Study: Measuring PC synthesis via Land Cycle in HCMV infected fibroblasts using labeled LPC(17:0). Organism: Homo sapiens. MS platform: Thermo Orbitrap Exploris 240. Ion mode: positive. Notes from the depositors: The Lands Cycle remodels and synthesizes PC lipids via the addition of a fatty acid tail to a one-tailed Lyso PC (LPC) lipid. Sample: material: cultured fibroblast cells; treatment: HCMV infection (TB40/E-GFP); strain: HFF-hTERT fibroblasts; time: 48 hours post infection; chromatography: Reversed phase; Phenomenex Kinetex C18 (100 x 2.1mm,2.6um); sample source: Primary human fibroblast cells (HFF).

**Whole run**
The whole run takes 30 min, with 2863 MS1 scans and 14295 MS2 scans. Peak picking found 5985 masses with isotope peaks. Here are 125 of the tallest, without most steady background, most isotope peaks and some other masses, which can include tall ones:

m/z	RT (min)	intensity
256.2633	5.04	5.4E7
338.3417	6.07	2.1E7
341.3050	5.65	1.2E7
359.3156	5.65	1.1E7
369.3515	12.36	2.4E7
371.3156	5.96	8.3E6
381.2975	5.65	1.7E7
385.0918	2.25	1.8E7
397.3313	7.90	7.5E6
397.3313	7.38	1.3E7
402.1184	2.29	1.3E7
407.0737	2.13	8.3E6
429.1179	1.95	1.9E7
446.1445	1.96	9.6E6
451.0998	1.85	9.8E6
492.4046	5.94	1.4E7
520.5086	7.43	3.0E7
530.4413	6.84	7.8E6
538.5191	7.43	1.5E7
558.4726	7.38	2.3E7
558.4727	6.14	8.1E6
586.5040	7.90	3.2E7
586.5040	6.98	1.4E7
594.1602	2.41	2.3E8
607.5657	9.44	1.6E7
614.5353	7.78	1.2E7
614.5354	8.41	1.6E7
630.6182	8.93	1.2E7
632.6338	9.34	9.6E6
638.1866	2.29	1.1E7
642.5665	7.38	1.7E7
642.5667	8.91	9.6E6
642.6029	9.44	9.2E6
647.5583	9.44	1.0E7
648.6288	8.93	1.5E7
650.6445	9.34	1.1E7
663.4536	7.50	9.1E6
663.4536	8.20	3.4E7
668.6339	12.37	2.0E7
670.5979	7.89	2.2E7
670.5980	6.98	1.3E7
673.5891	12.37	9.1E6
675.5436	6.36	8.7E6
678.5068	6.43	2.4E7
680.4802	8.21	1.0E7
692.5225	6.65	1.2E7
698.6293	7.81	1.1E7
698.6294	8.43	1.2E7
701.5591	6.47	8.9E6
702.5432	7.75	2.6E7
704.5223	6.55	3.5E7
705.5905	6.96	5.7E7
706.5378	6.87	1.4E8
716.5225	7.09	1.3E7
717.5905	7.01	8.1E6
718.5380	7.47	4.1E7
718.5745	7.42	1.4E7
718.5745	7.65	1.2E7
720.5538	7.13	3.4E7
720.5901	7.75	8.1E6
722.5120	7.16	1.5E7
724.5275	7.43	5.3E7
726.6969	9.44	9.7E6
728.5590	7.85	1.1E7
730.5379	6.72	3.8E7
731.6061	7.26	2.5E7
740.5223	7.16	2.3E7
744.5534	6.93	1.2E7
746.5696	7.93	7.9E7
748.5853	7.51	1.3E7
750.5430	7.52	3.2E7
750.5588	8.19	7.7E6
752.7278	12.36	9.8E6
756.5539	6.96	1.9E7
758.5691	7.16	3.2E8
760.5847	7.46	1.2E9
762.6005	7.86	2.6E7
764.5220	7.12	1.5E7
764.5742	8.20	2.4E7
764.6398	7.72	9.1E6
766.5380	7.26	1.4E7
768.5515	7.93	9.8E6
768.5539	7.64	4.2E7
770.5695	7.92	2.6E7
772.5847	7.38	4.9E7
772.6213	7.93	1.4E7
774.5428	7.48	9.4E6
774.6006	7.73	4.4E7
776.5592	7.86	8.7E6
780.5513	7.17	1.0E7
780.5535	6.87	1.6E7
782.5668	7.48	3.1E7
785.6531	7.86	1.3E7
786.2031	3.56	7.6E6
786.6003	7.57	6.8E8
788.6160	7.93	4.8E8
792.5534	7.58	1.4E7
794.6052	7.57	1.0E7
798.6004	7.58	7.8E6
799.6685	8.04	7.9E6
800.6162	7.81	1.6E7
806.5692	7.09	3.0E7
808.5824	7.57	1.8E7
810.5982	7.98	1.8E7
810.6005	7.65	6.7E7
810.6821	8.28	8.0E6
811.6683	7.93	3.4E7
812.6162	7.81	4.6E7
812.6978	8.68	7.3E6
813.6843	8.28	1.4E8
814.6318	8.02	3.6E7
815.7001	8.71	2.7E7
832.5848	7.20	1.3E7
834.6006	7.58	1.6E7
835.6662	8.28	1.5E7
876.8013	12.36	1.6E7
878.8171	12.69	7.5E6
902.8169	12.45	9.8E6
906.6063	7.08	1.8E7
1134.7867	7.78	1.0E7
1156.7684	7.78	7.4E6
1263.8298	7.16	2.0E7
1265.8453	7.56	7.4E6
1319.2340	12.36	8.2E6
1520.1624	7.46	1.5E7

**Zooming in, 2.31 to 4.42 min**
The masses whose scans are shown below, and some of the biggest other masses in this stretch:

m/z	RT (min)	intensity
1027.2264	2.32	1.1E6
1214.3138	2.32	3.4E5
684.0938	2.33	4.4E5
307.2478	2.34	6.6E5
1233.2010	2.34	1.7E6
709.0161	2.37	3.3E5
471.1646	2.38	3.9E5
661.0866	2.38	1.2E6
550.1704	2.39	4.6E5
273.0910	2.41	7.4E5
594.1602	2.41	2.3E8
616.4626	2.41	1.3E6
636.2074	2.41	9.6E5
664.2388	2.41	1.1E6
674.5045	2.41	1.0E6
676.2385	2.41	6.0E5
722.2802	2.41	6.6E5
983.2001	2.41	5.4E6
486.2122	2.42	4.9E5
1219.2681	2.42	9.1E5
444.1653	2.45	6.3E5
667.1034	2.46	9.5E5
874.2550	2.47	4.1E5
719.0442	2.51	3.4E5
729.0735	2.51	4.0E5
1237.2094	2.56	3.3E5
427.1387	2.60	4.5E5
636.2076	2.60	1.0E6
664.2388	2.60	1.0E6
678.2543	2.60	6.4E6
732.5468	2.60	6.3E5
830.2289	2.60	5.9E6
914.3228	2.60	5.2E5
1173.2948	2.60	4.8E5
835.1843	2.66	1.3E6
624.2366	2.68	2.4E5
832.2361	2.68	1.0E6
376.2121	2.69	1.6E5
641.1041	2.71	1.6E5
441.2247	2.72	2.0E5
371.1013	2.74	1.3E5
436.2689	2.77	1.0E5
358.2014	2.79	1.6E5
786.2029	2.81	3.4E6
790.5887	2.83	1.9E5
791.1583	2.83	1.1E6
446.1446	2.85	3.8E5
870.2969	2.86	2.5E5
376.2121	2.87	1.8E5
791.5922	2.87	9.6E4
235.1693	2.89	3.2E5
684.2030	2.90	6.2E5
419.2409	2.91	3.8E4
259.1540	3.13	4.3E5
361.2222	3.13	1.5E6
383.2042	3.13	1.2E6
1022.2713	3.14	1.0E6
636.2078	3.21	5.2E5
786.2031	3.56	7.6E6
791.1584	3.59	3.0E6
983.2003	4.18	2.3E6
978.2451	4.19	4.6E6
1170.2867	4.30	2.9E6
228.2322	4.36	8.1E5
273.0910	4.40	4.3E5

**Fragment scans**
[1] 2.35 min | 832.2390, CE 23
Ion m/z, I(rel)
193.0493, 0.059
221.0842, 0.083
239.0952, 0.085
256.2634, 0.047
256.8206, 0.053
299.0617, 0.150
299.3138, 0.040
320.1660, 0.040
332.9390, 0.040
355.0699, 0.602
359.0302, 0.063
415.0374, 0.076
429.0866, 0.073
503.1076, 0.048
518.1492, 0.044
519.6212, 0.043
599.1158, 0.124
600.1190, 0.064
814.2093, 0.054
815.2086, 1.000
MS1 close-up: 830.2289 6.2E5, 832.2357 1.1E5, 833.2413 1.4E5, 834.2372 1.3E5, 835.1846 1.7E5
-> Reads as siloxane background ion.

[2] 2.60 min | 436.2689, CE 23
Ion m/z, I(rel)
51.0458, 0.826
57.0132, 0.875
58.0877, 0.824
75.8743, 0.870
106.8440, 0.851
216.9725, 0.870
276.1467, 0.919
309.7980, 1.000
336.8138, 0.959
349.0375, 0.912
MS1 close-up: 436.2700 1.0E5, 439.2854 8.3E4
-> Best ion formula, uncertain: C24H38NO6+. Another ion of the same compound would help confirm this. Much of the strong signal is not assigned to this ion.

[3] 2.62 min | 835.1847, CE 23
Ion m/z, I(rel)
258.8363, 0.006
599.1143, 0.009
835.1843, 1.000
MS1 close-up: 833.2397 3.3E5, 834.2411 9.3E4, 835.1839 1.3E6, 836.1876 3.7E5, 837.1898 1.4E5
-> Ion C42H36NaO17+, likely [M+Na]+ of C42H36O17; structure open. Another ion of the same compound would help confirm this.
Fragment ions:
  599.1143 C30H24NaO12+
  835.1843 C42H36NaO17+ (precursor)

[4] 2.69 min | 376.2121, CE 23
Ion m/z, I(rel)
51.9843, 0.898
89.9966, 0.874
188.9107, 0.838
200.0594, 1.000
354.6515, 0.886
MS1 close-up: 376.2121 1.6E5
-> Best ion formula, uncertain: C21H30NO5+. Another ion of the same compound would help confirm this. Much of the strong signal is not assigned to this ion.

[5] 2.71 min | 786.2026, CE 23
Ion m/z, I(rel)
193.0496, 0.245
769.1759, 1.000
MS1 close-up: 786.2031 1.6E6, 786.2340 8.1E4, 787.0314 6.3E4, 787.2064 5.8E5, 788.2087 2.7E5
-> Likely O=C1OCCOC(=O)c2ccc(cc2)C(=O)OCCOC(=O)c2ccc(cc2)C(=O)OCCOC(=O)c2ccc(cc2)C(=O)OCCOC(=O)c2ccc1cc2 (C40H32O16, [M+NH4]+).
Fragment ions:
  193.0496 C10H9O4+
  769.1759 C40H33O16+
Structure candidates for C40H32O16 [M+NH4]+, most likely first:
  O=C1OCCOC(=O)c2ccc(cc2)C(=O)OCCOC(=O)c2ccc(cc2)C(=O)OCCOC(=O)c2ccc(cc2)C(=O)OCCOC(=O)c2ccc1cc2 72%
  not listed 28%

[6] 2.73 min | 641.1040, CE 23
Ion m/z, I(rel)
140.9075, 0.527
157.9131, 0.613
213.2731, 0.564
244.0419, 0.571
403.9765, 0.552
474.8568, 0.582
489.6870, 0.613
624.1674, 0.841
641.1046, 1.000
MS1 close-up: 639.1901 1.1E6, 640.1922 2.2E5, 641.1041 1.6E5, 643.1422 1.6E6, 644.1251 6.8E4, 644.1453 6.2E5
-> Reads as inorganic or metal-containing ion.

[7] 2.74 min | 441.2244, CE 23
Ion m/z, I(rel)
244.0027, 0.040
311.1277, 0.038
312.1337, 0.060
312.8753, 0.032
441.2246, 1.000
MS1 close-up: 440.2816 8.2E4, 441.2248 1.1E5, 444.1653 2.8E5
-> Best ion formula, uncertain: C24H34NaO6+. This scan alone may not settle the call.

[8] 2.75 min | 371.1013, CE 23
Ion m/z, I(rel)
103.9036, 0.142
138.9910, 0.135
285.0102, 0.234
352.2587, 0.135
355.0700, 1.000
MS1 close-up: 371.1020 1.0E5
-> Reads as siloxane background ion. This scan alone may not settle the call.

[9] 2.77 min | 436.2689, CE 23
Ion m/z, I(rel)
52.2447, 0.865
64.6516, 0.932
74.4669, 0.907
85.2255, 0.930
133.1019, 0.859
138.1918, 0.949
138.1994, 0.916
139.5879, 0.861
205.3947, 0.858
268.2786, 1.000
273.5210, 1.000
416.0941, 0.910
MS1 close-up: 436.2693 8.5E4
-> Best ion formula, uncertain: C24H38NO6+. Another ion of the same compound would help confirm this. Much of the strong signal is not assigned to this ion.

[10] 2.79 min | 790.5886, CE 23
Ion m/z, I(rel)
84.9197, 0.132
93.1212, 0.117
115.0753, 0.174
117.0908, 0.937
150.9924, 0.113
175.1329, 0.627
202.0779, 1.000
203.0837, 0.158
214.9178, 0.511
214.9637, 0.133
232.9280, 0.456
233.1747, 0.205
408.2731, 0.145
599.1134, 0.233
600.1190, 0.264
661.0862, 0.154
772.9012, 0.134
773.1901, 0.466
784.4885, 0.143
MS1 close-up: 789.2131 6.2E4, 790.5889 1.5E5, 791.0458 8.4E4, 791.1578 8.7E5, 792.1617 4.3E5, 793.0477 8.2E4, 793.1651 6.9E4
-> [M+NH4]+ of C39H80O14; best candidate, uncertain: CC(O)COC(C)COC(C)COC(C)COC(C)COC(C)COC(C)COC(C)COC(C)COC(C)COC(C)COC(C)COC(C)CO. This scan alone may not settle the call. The spectrum may be mixed.
Fragment ions:
  115.0753 C6H11O2+
  117.0908 C6H13O2+
  175.1329 C9H19O3+
  202.0779 C16H10+•
  233.1747 C12H25O4+
  408.2731 C23H38NO5+
Structure candidates for C39H80O14 [M+NH4]+, most likely first:
  CC(O)COC(C)COC(C)COC(C)COC(C)COC(C)COC(C)COC(C)COC(C)COC(C)COC(C)COC(C)COC(C)CO 62%
  not listed 38%

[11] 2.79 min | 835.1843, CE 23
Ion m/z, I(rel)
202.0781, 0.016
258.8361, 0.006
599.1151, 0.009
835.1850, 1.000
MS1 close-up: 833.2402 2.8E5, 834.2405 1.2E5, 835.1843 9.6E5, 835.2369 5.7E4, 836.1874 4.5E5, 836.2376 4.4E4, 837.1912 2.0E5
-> Ion C42H36NaO17+, likely [M+Na]+ of C42H36O17; structure open. Another ion of the same compound would help confirm this.
Fragment ions:
  202.0781 C16H10+•
  599.1151 C30H24NaO12+
  835.1850 C42H36NaO17+ (precursor)

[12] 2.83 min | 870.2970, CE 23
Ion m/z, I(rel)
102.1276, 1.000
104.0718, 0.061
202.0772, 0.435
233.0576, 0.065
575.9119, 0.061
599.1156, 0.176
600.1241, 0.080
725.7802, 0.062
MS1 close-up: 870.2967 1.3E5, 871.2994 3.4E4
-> Best ion formula, uncertain: C46H48NO16+. Another ion of the same compound would help confirm this.
Fragment ions:
  102.1276 C6H16N+
  202.0772 C16H10+•

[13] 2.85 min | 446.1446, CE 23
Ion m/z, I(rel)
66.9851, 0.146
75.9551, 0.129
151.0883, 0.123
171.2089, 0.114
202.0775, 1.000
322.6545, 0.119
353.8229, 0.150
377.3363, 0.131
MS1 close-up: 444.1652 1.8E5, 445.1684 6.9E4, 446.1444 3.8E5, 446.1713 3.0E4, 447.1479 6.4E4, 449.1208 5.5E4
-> Unassigned.

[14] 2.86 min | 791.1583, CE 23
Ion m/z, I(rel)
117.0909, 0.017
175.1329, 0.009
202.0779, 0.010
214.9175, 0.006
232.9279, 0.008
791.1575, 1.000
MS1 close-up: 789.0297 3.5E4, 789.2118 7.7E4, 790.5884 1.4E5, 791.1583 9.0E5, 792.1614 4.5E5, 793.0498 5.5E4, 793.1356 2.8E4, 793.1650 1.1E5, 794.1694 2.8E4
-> Elutes with scan 5, and the two masses fit one molecule, C40H32O16, as [M+NH4]+ there and [M+Na]+ here. [M+Na]+ of C40H32O16; best candidate, uncertain: O=C1OCCOC(=O)c2ccc(cc2)C(=O)OCCOC(=O)c2ccc(cc2)C(=O)OCCOC(=O)c2ccc(cc2)C(=O)OCCOC(=O)c2ccc1cc2. Another ion of the same compound would help confirm this.
Fragment ions:
  117.0909 C6H13O2+
  202.0779 C16H10+•
  791.1575 C40H32NaO16+ (precursor)

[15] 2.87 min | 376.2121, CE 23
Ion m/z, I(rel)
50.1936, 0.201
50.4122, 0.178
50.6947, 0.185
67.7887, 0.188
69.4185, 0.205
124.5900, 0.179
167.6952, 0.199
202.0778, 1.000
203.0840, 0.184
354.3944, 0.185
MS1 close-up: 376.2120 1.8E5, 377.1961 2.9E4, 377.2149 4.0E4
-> Best ion formula, uncertain: C21H30NO5+. Another ion of the same compound would help confirm this. Much of the strong signal is not assigned to this ion.

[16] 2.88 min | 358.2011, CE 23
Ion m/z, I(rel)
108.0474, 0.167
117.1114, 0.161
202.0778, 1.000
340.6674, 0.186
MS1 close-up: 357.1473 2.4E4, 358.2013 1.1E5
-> Best ion formula, uncertain: C21H28NO4+. This scan alone may not settle the call.

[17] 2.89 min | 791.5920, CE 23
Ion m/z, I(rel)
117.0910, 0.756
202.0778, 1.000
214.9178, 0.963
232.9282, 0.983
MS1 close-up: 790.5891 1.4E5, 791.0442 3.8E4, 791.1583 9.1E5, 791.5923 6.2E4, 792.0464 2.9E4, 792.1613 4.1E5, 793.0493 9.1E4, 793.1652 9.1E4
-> The ion is C39H84NO14+. What was isolated is the M+1 isotope of that ion. The spectrum may be mixed.

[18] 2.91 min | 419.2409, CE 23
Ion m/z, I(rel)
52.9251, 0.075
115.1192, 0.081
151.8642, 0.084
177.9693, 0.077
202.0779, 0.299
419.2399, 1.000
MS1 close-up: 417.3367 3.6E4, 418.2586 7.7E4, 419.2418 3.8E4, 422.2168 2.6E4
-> Best ion formula, uncertain: C22H36NaO6+. Another ion of the same compound would help confirm this.

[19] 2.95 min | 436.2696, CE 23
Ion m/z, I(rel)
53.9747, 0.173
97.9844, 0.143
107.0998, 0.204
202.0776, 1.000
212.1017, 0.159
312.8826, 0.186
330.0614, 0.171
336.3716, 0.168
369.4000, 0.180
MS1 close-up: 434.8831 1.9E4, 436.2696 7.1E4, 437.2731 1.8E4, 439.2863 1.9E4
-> Best ion formula, uncertain: C24H38NO6+. Another ion of the same compound would help confirm this. Much of the strong signal is not assigned to this ion.

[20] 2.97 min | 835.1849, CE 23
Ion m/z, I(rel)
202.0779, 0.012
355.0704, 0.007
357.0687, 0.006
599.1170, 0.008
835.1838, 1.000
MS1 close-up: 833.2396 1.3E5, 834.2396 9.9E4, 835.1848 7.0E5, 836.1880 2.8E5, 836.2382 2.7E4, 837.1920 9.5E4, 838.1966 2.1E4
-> Ion C42H36NaO17+, likely [M+Na]+ of C42H36O17; structure open. Another ion of the same compound would help confirm this.
Fragment ions:
  202.0779 C16H10+•
  835.1838 C42H36NaO17+ (precursor)

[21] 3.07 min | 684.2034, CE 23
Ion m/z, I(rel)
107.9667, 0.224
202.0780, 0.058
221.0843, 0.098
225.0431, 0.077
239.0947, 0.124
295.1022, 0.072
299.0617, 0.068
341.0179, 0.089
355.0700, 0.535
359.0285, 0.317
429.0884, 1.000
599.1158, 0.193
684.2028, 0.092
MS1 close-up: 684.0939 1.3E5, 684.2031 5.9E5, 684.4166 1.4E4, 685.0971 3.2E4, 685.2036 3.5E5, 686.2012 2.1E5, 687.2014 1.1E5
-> Reads as siloxane background ion.

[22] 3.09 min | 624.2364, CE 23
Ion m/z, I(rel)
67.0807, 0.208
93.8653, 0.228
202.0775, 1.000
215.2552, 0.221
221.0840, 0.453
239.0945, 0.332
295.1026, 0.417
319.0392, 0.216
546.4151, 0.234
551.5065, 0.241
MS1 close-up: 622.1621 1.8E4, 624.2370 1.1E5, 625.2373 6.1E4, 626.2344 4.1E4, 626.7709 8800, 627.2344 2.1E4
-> Formula candidates: C33H39NO9P+ 0.24.

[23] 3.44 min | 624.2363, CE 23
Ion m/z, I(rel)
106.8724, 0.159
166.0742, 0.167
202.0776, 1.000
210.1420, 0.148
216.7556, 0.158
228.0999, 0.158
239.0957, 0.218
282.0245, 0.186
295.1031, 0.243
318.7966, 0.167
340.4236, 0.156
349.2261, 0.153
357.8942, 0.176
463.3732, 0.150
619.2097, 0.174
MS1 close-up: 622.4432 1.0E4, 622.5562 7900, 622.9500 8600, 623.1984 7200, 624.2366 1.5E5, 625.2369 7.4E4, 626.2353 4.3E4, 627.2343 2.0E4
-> Unknown.

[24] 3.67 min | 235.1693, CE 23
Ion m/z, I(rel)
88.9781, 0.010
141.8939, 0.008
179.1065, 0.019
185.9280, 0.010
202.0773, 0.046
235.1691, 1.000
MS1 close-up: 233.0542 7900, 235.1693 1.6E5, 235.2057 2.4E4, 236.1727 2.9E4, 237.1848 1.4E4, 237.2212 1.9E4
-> Best ion formula, uncertain: C15H23O2+.

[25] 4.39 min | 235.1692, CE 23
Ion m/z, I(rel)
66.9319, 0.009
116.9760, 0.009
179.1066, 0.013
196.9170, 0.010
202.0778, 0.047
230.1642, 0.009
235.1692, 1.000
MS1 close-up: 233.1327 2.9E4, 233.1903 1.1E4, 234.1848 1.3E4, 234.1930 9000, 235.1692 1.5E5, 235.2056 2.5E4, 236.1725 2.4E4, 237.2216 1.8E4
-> Best ion formula, uncertain: C15H23O2+.

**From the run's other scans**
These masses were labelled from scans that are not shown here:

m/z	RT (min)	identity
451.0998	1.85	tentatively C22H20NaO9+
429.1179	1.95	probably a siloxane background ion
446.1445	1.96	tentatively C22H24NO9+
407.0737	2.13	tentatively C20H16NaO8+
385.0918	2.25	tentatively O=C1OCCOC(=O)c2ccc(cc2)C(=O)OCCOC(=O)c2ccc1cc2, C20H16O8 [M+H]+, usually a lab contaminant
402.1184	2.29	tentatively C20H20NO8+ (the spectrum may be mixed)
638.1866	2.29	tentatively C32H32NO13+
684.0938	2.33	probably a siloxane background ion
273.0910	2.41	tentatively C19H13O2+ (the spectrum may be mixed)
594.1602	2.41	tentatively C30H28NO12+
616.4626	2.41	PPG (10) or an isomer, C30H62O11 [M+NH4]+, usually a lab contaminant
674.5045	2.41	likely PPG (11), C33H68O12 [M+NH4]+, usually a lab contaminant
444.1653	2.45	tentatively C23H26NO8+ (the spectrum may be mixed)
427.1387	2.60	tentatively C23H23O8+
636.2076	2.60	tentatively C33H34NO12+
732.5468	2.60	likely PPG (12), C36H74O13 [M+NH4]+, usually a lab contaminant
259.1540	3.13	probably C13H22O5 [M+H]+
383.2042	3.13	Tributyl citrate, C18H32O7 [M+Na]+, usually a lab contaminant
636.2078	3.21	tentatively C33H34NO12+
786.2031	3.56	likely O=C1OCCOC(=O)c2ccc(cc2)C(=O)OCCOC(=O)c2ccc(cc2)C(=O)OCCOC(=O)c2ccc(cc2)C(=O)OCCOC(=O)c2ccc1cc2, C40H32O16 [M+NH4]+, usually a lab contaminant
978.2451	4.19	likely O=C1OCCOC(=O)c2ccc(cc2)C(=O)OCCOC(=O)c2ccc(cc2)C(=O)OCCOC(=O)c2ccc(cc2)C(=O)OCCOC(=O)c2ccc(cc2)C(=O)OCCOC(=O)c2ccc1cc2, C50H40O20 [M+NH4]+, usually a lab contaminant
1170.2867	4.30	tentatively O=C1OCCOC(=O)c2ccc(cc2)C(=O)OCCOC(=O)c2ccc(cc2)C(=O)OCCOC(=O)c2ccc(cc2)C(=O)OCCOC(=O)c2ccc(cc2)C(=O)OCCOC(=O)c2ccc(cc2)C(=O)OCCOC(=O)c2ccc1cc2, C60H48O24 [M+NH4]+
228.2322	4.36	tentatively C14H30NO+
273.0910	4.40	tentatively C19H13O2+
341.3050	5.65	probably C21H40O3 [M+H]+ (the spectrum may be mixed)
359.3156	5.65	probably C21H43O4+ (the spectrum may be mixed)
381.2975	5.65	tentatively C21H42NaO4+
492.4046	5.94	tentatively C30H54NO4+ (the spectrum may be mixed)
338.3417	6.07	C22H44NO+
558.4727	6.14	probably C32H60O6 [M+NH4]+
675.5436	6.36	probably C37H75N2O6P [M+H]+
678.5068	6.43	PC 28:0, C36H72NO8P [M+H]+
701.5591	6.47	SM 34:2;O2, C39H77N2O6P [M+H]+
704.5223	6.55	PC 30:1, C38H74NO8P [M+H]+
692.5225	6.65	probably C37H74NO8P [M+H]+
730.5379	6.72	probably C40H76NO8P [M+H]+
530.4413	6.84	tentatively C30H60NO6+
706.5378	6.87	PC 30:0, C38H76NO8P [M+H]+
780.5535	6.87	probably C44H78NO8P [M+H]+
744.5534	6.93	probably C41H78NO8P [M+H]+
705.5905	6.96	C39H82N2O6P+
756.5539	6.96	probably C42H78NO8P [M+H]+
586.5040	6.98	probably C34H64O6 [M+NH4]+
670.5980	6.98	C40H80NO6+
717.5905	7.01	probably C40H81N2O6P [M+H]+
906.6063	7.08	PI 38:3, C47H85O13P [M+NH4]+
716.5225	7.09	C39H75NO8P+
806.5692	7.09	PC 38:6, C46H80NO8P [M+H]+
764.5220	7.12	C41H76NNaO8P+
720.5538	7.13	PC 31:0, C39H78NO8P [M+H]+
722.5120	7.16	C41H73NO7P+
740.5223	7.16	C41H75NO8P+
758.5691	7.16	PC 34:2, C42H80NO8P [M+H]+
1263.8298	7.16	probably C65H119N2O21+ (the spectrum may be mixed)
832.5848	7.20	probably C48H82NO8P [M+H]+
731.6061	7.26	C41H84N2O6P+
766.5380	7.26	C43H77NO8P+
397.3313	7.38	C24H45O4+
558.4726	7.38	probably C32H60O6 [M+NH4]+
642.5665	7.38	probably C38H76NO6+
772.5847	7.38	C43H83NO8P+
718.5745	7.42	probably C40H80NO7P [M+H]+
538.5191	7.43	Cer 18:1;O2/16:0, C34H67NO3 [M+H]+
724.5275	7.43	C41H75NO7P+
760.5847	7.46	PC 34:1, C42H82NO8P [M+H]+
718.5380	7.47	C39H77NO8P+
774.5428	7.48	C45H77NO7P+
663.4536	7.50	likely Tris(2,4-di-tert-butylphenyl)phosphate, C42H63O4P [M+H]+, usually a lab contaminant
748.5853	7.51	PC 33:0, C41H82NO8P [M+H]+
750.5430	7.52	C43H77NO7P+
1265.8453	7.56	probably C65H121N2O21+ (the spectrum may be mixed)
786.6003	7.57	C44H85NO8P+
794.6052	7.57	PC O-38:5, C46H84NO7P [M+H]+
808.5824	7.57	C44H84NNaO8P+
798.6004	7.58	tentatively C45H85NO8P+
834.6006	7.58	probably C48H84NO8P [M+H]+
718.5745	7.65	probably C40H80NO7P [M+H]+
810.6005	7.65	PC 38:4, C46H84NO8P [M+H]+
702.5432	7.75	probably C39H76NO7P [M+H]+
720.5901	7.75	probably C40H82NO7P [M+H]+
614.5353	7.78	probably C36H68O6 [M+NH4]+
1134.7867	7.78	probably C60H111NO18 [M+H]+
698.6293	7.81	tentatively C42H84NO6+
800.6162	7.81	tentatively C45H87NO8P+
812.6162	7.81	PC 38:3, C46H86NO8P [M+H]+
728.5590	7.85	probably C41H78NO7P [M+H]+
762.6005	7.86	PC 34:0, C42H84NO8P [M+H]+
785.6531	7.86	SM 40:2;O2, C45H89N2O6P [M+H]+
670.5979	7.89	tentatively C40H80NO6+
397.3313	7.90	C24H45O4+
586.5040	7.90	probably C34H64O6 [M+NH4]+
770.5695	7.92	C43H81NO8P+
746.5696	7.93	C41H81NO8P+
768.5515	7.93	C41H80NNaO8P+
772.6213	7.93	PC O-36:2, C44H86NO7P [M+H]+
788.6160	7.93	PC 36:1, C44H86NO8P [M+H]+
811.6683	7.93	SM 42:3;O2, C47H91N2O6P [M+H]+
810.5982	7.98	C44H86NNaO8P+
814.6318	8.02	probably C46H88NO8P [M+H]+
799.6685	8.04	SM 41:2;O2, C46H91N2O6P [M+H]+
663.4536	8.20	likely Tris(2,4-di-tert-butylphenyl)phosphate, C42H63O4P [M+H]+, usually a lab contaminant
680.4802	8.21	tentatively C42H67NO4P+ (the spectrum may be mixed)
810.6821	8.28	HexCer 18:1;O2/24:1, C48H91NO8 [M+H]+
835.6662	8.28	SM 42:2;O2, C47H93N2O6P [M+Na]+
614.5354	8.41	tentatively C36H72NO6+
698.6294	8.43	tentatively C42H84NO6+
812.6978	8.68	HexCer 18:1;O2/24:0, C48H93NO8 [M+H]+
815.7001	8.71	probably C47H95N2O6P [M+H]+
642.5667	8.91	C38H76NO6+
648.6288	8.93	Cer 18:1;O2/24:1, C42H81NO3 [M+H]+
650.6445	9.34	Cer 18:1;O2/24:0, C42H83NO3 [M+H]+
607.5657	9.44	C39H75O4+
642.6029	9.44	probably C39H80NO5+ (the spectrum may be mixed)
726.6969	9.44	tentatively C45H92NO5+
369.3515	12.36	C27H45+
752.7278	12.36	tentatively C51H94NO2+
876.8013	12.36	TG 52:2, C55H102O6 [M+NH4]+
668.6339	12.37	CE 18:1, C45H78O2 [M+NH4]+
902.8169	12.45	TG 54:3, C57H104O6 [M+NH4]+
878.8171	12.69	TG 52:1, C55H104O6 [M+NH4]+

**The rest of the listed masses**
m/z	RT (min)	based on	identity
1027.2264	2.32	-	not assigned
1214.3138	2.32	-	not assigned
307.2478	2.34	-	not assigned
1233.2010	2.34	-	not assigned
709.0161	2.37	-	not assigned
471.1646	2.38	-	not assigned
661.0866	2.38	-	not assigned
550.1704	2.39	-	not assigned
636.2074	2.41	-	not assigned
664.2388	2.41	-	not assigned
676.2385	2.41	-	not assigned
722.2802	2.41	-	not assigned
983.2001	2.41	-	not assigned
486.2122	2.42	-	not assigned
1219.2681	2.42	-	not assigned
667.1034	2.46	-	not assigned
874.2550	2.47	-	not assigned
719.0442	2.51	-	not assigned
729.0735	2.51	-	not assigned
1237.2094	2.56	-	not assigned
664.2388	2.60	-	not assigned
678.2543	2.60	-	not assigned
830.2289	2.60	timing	probably [M+NH4]+ of the molecule that gives 835.1843 (C42H36O17)
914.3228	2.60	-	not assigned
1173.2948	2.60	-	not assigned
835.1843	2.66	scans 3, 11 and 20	probably C42H36O17 [M+Na]+
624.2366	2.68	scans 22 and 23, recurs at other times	not assigned (perhaps background, or a peak's tail)
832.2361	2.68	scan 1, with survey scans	probably an isotope peak of 830.2289
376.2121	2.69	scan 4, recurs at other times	tentatively C21H30NO5+ (the spectrum may be mixed) (perhaps background, or a peak's tail)
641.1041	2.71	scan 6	probably an inorganic or metal-containing ion
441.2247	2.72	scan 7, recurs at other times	tentatively C24H34NaO6+ (perhaps background, or a peak's tail)
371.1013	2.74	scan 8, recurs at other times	probably a siloxane background ion (perhaps background, or a peak's tail)
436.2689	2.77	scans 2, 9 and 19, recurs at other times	tentatively C24H38NO6+ (the spectrum may be mixed) (perhaps background, or a peak's tail)
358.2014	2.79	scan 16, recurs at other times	tentatively C21H28NO4+ (perhaps background, or a peak's tail)
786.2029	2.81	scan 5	likely O=C1OCCOC(=O)c2ccc(cc2)C(=O)OCCOC(=O)c2ccc(cc2)C(=O)OCCOC(=O)c2ccc(cc2)C(=O)OCCOC(=O)c2ccc1cc2, C40H32O16 [M+NH4]+, usually a lab contaminant
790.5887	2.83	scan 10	tentatively CC(O)COC(C)COC(C)COC(C)COC(C)COC(C)COC(C)COC(C)COC(C)COC(C)COC(C)COC(C)COC(C)CO, C39H80O14 [M+NH4]+ (the spectrum may be mixed), usually a lab contaminant
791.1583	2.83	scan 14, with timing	probably [M+Na]+ of the molecule that gives 786.2029 (C40H32O16), usually a lab contaminant
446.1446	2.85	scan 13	not assigned
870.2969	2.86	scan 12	tentatively C46H48NO16+
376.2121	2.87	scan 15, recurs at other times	tentatively C21H30NO5+ (the spectrum may be mixed) (perhaps background, or a peak's tail)
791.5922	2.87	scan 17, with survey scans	probably an isotope peak of 790.5887
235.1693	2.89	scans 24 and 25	tentatively C15H23O2+
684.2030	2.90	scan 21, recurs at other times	probably a siloxane background ion (perhaps background, or a peak's tail)
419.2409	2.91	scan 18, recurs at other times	tentatively C22H36NaO6+ (perhaps background, or a peak's tail)
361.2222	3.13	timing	probably [M+H]+ of the molecule that gives 383.2042 (Tributyl citrate), usually a lab contaminant
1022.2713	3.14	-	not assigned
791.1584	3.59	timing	probably [M+Na]+ of the molecule that gives 786.2031 (C40H32O16), usually a lab contaminant
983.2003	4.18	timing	probably [M+Na]+ of the molecule that gives 978.2451 (C50H40O20), usually a lab contaminant
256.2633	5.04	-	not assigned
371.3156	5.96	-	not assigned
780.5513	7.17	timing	probably [M+Na]+ of the molecule that gives 758.5691 (PC 34:2)
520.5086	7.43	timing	probably [M+H-H2O]+ of the molecule that gives 538.5191 (Cer 18:1;O2/16:0)
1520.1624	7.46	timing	probably [2M+H]+ of the molecule that gives 760.5847 (PC 34:1)
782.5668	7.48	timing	probably [M+Na]+ of the molecule that gives 760.5847 (PC 34:1)
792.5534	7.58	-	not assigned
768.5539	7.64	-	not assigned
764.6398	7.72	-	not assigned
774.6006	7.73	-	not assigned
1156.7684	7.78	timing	probably [M+Na]+ of the molecule that gives 1134.7867 (C60H111NO18)
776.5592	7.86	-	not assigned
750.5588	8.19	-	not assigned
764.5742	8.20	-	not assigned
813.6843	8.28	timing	probably [M+H]+ of the molecule that gives 835.6662 (SM 42:2;O2)
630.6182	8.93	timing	probably [M+H-H2O]+ of the molecule that gives 648.6288 (Cer 18:1;O2/24:1)
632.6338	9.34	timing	probably [M+H-H2O]+ of the molecule that gives 650.6445 (Cer 18:1;O2/24:0)
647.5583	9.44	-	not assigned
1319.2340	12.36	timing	probably [2M+NH4]+ of the molecule that gives 668.6339 (CE 18:1)
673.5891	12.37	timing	probably [M+Na]+ of the molecule that gives 668.6339 (CE 18:1)

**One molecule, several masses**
- At 2.66 min, 2 masses probably come from one molecule, C42H36O17: 835.1843 [M+Na]+ and 830.2289 [M+NH4]+.
- At 2.81 min, 2 masses probably come from one molecule, likely O=C1OCCOC(=O)c2ccc(cc2)C(=O)OCCOC(=O)c2ccc(cc2)C(=O)OCCOC(=O)c2ccc(cc2)C(=O)OCCOC(=O)c2ccc1cc2 (C40H32O16), usually a lab contaminant: 786.2029 [M+NH4]+ and 791.1583 [M+Na]+.
- At 3.13 min, 2 masses probably come from one molecule, Tributyl citrate (C18H32O7), usually a lab contaminant: 383.2042 [M+Na]+ and 361.2222 [M+H]+.
- At 3.56 min, 2 masses probably come from one molecule, likely O=C1OCCOC(=O)c2ccc(cc2)C(=O)OCCOC(=O)c2ccc(cc2)C(=O)OCCOC(=O)c2ccc(cc2)C(=O)OCCOC(=O)c2ccc1cc2 (C40H32O16), usually a lab contaminant: 786.2031 [M+NH4]+ and 791.1584 [M+Na]+.
- At 4.19 min, 2 masses probably come from one molecule, likely O=C1OCCOC(=O)c2ccc(cc2)C(=O)OCCOC(=O)c2ccc(cc2)C(=O)OCCOC(=O)c2ccc(cc2)C(=O)OCCOC(=O)c2ccc(cc2)C(=O)OCCOC(=O)c2ccc1cc2 (C50H40O20), usually a lab contaminant: 978.2451 [M+NH4]+ and 983.2003 [M+Na]+.
- At 7.16 min, 2 masses probably come from one molecule, PC 34:2 (C42H80NO8P): 758.5691 [M+H]+ and 780.5513 [M+Na]+.
- At 7.43 min, 2 masses probably come from one molecule, Cer 18:1;O2/16:0 (C34H67NO3): 538.5191 [M+H]+ and 520.5086 [M+H-H2O]+.
- At 7.46 min, 3 masses probably come from one molecule, PC 34:1 (C42H82NO8P): 760.5847 [M+H]+, 782.5668 [M+Na]+ and 1520.1624 [2M+H]+.
- At 7.78 min, 2 masses probably come from one molecule, C60H111NO18: 1134.7867 [M+H]+ and 1156.7684 [M+Na]+.
- At 8.28 min, 2 masses probably come from one molecule, SM 42:2;O2 (C47H93N2O6P): 835.6662 [M+Na]+ and 813.6843 [M+H]+.
- At 8.93 min, 2 masses probably come from one molecule, Cer 18:1;O2/24:1 (C42H81NO3): 648.6288 [M+H]+ and 630.6182 [M+H-H2O]+.
- At 9.34 min, 2 masses probably come from one molecule, Cer 18:1;O2/24:0 (C42H83NO3): 650.6445 [M+H]+ and 632.6338 [M+H-H2O]+.
- At 12.37 min, 3 masses probably come from one molecule, CE 18:1 (C45H78O2): 668.6339 [M+NH4]+, 673.5891 [M+Na]+ and 1319.2340 [2M+NH4]+.